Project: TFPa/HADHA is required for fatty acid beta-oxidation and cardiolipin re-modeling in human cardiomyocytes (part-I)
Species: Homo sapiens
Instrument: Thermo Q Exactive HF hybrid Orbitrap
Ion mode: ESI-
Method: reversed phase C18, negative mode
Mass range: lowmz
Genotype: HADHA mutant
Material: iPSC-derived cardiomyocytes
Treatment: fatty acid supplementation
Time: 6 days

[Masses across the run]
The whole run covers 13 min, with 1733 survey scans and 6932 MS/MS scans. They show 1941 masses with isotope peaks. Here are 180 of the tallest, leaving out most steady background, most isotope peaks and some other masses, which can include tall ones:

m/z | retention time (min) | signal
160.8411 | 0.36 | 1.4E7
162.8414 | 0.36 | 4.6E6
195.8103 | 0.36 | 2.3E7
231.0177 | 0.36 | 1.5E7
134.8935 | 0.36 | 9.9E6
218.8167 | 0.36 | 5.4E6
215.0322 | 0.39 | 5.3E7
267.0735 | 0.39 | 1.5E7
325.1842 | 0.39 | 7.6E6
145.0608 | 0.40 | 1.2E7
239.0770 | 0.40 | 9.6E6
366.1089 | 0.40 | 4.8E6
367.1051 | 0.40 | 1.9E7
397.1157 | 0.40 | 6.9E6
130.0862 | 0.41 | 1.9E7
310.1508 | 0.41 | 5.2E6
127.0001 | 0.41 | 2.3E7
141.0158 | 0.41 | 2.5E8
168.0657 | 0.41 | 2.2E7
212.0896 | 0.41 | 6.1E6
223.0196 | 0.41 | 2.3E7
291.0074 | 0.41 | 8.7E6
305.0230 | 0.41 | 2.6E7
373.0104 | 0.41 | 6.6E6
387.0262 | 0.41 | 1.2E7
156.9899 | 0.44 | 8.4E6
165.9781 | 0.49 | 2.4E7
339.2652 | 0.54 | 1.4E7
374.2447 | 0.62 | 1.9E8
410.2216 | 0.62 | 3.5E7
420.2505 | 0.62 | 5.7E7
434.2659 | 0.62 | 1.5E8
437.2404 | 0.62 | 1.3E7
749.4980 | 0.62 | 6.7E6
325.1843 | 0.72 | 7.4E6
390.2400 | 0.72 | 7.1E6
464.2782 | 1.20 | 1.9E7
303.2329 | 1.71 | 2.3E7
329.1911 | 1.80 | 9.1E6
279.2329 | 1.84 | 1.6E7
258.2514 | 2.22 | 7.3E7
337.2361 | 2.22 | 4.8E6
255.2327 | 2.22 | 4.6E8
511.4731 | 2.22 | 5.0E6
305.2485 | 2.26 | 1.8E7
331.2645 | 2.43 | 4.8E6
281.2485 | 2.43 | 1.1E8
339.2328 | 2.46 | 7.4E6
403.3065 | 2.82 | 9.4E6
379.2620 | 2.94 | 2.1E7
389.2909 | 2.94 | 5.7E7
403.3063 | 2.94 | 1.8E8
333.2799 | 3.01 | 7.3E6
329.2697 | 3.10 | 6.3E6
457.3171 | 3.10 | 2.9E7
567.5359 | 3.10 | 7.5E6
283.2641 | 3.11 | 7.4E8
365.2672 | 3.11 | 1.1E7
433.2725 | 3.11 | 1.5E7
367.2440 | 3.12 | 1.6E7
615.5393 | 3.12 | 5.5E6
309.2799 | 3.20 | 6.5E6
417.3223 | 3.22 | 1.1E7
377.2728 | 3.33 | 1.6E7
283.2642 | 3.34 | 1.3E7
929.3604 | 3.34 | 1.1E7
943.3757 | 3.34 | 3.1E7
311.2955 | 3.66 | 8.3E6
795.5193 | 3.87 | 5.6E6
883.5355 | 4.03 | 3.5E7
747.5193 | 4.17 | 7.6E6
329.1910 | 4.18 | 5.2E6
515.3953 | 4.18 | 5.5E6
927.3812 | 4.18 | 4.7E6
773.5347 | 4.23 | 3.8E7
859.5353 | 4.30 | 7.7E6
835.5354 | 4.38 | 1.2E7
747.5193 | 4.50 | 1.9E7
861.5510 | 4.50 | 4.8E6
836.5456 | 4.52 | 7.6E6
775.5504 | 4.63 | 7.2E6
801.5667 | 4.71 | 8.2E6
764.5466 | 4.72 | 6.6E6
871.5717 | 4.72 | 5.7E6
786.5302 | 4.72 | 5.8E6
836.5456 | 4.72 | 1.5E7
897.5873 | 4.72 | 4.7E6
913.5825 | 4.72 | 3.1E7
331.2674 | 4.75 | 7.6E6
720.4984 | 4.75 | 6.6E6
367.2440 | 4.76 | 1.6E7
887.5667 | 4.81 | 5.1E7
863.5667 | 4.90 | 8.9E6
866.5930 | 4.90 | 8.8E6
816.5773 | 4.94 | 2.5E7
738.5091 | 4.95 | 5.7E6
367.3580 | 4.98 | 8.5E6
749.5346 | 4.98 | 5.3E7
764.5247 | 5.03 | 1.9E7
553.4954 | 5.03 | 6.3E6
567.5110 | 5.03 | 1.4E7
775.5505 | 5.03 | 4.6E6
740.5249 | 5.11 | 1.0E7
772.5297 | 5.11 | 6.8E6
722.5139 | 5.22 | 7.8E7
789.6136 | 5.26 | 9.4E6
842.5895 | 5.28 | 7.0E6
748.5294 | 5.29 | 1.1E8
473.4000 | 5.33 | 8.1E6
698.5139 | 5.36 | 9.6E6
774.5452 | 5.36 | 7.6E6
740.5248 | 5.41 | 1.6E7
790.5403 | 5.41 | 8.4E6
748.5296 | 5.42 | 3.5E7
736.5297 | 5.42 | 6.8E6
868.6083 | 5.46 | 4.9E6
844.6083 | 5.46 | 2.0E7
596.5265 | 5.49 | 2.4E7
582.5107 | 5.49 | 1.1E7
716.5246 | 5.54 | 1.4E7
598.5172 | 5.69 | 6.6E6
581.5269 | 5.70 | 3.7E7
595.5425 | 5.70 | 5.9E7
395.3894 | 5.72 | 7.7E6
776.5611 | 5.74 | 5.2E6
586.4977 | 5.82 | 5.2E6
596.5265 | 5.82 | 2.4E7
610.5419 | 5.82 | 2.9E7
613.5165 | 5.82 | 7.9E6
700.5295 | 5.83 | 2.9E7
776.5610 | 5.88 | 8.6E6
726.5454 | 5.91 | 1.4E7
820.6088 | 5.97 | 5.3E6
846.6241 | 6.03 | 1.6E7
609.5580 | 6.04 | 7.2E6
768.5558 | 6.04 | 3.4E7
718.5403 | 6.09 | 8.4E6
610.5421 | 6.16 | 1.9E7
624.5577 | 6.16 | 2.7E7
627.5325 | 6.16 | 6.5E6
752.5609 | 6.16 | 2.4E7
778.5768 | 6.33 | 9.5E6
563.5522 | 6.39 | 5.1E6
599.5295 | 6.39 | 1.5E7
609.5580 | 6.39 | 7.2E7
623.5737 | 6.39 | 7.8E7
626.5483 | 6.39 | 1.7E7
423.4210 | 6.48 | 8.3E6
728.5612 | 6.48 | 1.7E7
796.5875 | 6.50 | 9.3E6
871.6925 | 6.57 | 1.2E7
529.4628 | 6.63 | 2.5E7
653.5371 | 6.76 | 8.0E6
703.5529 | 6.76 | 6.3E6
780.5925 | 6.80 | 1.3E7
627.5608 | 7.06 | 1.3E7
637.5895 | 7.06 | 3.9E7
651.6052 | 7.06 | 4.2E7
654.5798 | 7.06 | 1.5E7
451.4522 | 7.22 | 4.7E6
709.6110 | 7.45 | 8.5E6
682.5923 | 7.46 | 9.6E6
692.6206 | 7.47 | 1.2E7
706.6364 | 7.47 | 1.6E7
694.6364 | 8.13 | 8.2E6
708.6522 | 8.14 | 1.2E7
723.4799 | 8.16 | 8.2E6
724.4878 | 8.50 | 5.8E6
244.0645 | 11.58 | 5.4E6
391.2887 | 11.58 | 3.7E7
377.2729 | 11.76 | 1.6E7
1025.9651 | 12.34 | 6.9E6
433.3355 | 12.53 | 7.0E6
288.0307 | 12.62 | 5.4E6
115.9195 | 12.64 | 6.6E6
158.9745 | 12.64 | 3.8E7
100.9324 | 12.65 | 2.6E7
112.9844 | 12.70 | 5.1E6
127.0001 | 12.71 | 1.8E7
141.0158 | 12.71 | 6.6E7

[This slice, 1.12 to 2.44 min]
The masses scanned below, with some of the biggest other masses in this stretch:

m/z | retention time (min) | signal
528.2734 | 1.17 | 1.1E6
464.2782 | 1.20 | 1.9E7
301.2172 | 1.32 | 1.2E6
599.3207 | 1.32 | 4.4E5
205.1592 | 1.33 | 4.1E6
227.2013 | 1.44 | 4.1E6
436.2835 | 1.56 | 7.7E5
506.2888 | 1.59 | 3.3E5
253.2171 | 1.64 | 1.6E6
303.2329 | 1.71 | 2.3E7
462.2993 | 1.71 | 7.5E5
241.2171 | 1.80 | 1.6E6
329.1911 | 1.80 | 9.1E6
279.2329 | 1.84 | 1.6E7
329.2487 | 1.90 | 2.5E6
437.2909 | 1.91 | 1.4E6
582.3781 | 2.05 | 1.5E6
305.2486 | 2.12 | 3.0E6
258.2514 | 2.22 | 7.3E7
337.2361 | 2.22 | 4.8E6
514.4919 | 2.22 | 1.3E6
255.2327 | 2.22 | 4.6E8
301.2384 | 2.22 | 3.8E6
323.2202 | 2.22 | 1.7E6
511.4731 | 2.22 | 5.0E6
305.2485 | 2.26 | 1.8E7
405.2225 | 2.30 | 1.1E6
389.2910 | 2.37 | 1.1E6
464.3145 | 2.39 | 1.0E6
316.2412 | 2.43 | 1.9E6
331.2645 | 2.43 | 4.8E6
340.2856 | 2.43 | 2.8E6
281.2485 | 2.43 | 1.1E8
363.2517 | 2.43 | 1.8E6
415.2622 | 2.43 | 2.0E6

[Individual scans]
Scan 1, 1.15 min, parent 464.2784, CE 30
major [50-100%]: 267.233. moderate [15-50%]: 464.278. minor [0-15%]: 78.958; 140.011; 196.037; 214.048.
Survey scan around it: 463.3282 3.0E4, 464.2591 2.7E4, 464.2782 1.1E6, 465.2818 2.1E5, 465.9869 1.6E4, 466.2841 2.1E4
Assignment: Level 3: LPE 17:1 | C22H44NO7P | [M-H]-.
Peak assignments:
  196.037 = C5H11NO5P-
  267.233 = C17H31O2-
  464.278 = C22H43NO7P- precursor

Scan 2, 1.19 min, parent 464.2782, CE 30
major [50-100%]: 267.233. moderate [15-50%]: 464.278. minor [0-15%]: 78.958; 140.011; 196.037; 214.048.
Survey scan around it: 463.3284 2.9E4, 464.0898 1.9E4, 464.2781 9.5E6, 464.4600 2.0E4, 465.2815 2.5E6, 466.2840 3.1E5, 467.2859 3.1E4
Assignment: LPE 17:1, C22H44NO7P, [M-H]-; lysophosphatidylethanolamine by its class-specific fragments.
Peak assignments:
  196.037 = C5H11NO5P-
  267.233 = C17H31O2-
  464.278 = C22H43NO7P- precursor

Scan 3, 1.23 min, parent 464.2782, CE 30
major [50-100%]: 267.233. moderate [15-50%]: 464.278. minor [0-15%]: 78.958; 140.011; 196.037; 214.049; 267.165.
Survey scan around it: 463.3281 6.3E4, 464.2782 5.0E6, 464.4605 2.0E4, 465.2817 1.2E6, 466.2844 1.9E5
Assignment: Level 3: LPE 17:1 | C22H44NO7P | [M-H]-.
Peak assignments:
  196.037 = C5H11NO5P-
  267.233 = C17H31O2-
  464.278 = C22H43NO7P- precursor

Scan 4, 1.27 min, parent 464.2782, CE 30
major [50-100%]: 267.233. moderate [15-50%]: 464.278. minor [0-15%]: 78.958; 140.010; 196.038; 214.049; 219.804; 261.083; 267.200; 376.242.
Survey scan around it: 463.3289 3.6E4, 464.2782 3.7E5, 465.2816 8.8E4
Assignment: [M-H]- of LPE 17:1, C22H44NO7P (rule-based lipid annotation).
Peak assignments:
  196.038 = C5H11NO5P-
  267.233 = C17H31O2-
  464.278 = C22H43NO7P- precursor

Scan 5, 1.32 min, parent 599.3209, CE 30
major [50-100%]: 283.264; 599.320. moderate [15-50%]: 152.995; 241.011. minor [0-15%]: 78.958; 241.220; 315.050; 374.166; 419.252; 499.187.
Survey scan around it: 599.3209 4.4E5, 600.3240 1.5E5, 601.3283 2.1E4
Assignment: [M-H]- of LPI 18:0, C27H53O12P (rule-based lipid annotation). The spectrum gives chain length, not branching or attachment site.
Peak assignments:
  152.995 = C3H6O5P-
  241.011 = C6H10O8P-
  283.264 = C18H35O2-
  599.320 = C27H52O12P- precursor

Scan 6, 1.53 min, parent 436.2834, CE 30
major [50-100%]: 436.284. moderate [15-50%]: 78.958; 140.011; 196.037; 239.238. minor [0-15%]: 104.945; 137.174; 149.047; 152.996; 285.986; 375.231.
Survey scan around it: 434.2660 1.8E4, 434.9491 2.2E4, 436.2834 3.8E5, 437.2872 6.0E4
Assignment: The ion is C21H43NO6P-. Confidence 1.00. Class: Glycerophospholipids.
Peak assignments:
  140.011 = C2H7NO4P-
  152.996 = C3H6O5P-
  196.037 = C5H11NO5P-
  239.238 = C16H31O-
  375.231 = C19H36O5P- (C2H7NO lost)
  436.284 = C21H43NO6P- precursor

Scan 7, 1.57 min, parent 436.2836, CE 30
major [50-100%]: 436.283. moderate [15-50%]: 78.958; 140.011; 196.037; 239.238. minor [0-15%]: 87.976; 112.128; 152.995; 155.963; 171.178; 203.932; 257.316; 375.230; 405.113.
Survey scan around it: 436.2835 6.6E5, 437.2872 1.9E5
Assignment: The ion is C21H43NO6P-. Confidence 1.00. Class: Glycerophospholipids.
Peak assignments:
  196.037 = C5H11NO5P-
  239.238 = C16H31O-
  375.230 = C19H36O5P- (C2H7NO lost)
  436.283 = C21H43NO6P- precursor

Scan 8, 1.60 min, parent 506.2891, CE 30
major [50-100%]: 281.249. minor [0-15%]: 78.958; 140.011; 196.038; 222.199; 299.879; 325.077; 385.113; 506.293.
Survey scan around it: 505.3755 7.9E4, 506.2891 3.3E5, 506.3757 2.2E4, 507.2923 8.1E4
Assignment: C24H45NO8P-; most likely C24H46NO8P as [M-H]-. No structure assigned. Confidence 0.98. Class: Glycerophospholipids.
Possible structures for C24H46NO8P [M-H]- (probability):
  CCCCCCCCC=CCCCCCCCC(=O)OCC(COP(=O)(O)OCCN)OC=O (in silico) 0.15
  CCCCCCCCC=CCCCCCCCC(=O)OC(COC=O)COP(=O)(O)OCCN (in silico) 0.08
  not listed 0.77
Peak assignments:
  281.249 = C18H33O2-
  506.293 = C24H45NO8P- precursor

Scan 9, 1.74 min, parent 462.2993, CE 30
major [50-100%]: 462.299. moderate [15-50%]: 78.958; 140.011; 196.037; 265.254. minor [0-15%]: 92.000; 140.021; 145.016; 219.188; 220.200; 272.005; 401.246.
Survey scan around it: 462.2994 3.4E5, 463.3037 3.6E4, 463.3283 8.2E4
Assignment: The ion is C23H45NO6P-. Confidence 1.00. Class: Glycerophospholipids.
Peak assignments:
  140.011 = C2H7NO4P-
  196.037 = C5H11NO5P-
  265.254 = C18H33O-
  401.246 = C21H38O5P- (C2H7NO lost)
  462.299 = C23H45NO6P- precursor

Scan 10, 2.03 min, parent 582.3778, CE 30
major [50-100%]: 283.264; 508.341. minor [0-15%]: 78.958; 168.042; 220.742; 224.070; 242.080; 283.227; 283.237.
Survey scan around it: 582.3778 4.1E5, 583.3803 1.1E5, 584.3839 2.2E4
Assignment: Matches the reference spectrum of LPC 18:0: C26H54NO7P, ion [M+CH3COO]-. The spectrum gives chain length, not branching or attachment site. Belongs to lysophosphatidylcholine.
Peak assignments:
  78.958 = O3P-
  168.042 = C4H11NO4P-
  224.070 = C7H15NO5P-
  242.080 = C7H17NO6P-
  283.264 = C18H35O2-
  508.341 = C25H51NO7P- (C3H6O2 lost)

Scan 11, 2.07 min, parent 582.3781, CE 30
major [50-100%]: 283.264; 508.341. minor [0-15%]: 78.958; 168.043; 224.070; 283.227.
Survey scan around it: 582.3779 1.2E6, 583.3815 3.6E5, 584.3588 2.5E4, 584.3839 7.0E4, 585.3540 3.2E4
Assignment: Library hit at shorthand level: LPC 18:0 | C26H54NO7P | [M+CH3COO]-. Class: lysophosphatidylcholine.
Peak assignments:
  168.043 = C4H11NO4P-
  224.070 = C7H15NO5P-
  283.264 = C18H35O2-
  508.341 = C25H51NO7P- (C3H6O2 lost)

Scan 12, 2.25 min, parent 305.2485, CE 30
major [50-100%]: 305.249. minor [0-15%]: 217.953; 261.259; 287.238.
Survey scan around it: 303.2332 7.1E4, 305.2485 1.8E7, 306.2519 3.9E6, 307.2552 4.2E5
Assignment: The ion is C20H33O2-. Confidence 0.99.
Peak assignments:
  261.259 = C19H33- (CO2 lost)
  287.238 = C20H31O- (H2O lost)
  305.249 = C20H33O2- precursor

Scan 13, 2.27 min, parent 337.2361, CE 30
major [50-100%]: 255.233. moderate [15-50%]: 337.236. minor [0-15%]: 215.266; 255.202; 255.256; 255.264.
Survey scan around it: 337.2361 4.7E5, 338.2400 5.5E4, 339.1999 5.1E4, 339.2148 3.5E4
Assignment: Formula only (level 4): C18H33F3O2, [M-H]-.
Peak assignments:
  255.233 = C16H31O2- (C2HF3 lost)
  337.236 = C18H32F3O2- precursor

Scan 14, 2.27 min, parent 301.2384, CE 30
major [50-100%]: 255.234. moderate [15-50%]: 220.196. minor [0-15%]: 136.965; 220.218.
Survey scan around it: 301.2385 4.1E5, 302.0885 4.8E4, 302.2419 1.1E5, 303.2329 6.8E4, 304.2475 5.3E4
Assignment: The ion is C17H33O4-. Confidence 0.92. Class: Fatty Acyls.
Peak assignments:
  255.234 = C16H31O2- (CH2O2 lost)

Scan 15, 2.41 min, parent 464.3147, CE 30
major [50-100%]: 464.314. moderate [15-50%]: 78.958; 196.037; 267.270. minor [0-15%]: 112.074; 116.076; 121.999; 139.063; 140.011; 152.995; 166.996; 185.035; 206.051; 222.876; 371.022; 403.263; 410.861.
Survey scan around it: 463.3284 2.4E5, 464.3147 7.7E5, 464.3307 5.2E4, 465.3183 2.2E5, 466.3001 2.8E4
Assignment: The ion is C23H47NO6P-. Confidence 1.00. Class: Glycerophospholipids.
Peak assignments:
  196.037 = C5H11NO5P-
  267.270 = C18H35O-
  464.314 = C23H47NO6P- precursor

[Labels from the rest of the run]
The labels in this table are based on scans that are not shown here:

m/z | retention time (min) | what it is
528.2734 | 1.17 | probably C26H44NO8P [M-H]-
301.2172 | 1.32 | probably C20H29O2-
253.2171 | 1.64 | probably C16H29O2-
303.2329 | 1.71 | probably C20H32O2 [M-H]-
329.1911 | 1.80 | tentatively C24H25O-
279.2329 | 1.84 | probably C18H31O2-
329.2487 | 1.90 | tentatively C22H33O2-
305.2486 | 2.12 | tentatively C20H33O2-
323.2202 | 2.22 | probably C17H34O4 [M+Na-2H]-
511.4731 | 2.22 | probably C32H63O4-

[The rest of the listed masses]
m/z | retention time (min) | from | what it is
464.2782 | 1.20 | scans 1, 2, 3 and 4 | LPE 17:1, C22H44NO7P [M-H]-
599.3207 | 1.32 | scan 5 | LPI 18:0, C27H53O12P [M-H]-
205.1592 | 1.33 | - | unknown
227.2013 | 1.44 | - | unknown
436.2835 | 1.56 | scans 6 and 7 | C21H43NO6P-
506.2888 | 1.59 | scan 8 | probably C24H46NO8P [M-H]-
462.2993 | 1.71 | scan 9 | C23H45NO6P-
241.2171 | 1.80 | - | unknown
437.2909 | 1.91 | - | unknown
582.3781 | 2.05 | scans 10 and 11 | putatively LPC 18:0, C26H54NO7P [M+CH3COO]-
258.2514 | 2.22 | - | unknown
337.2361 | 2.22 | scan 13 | probably C18H33F3O2 [M-H]-
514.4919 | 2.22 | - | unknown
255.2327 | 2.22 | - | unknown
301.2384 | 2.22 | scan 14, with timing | probably [M-H]- of the molecule that gives 323.2202 (C17H34O4)
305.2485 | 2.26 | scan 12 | C20H33O2-
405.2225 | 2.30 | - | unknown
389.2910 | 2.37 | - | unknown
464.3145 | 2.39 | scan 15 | C23H47NO6P-
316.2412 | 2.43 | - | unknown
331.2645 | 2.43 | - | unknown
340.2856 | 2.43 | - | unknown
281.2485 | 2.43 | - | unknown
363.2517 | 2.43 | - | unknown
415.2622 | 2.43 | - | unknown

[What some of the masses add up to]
- At 2.22 min, 2 masses probably come from one molecule, C17H34O4: 323.2202 [M+Na-2H]- and 301.2384 [M-H]-.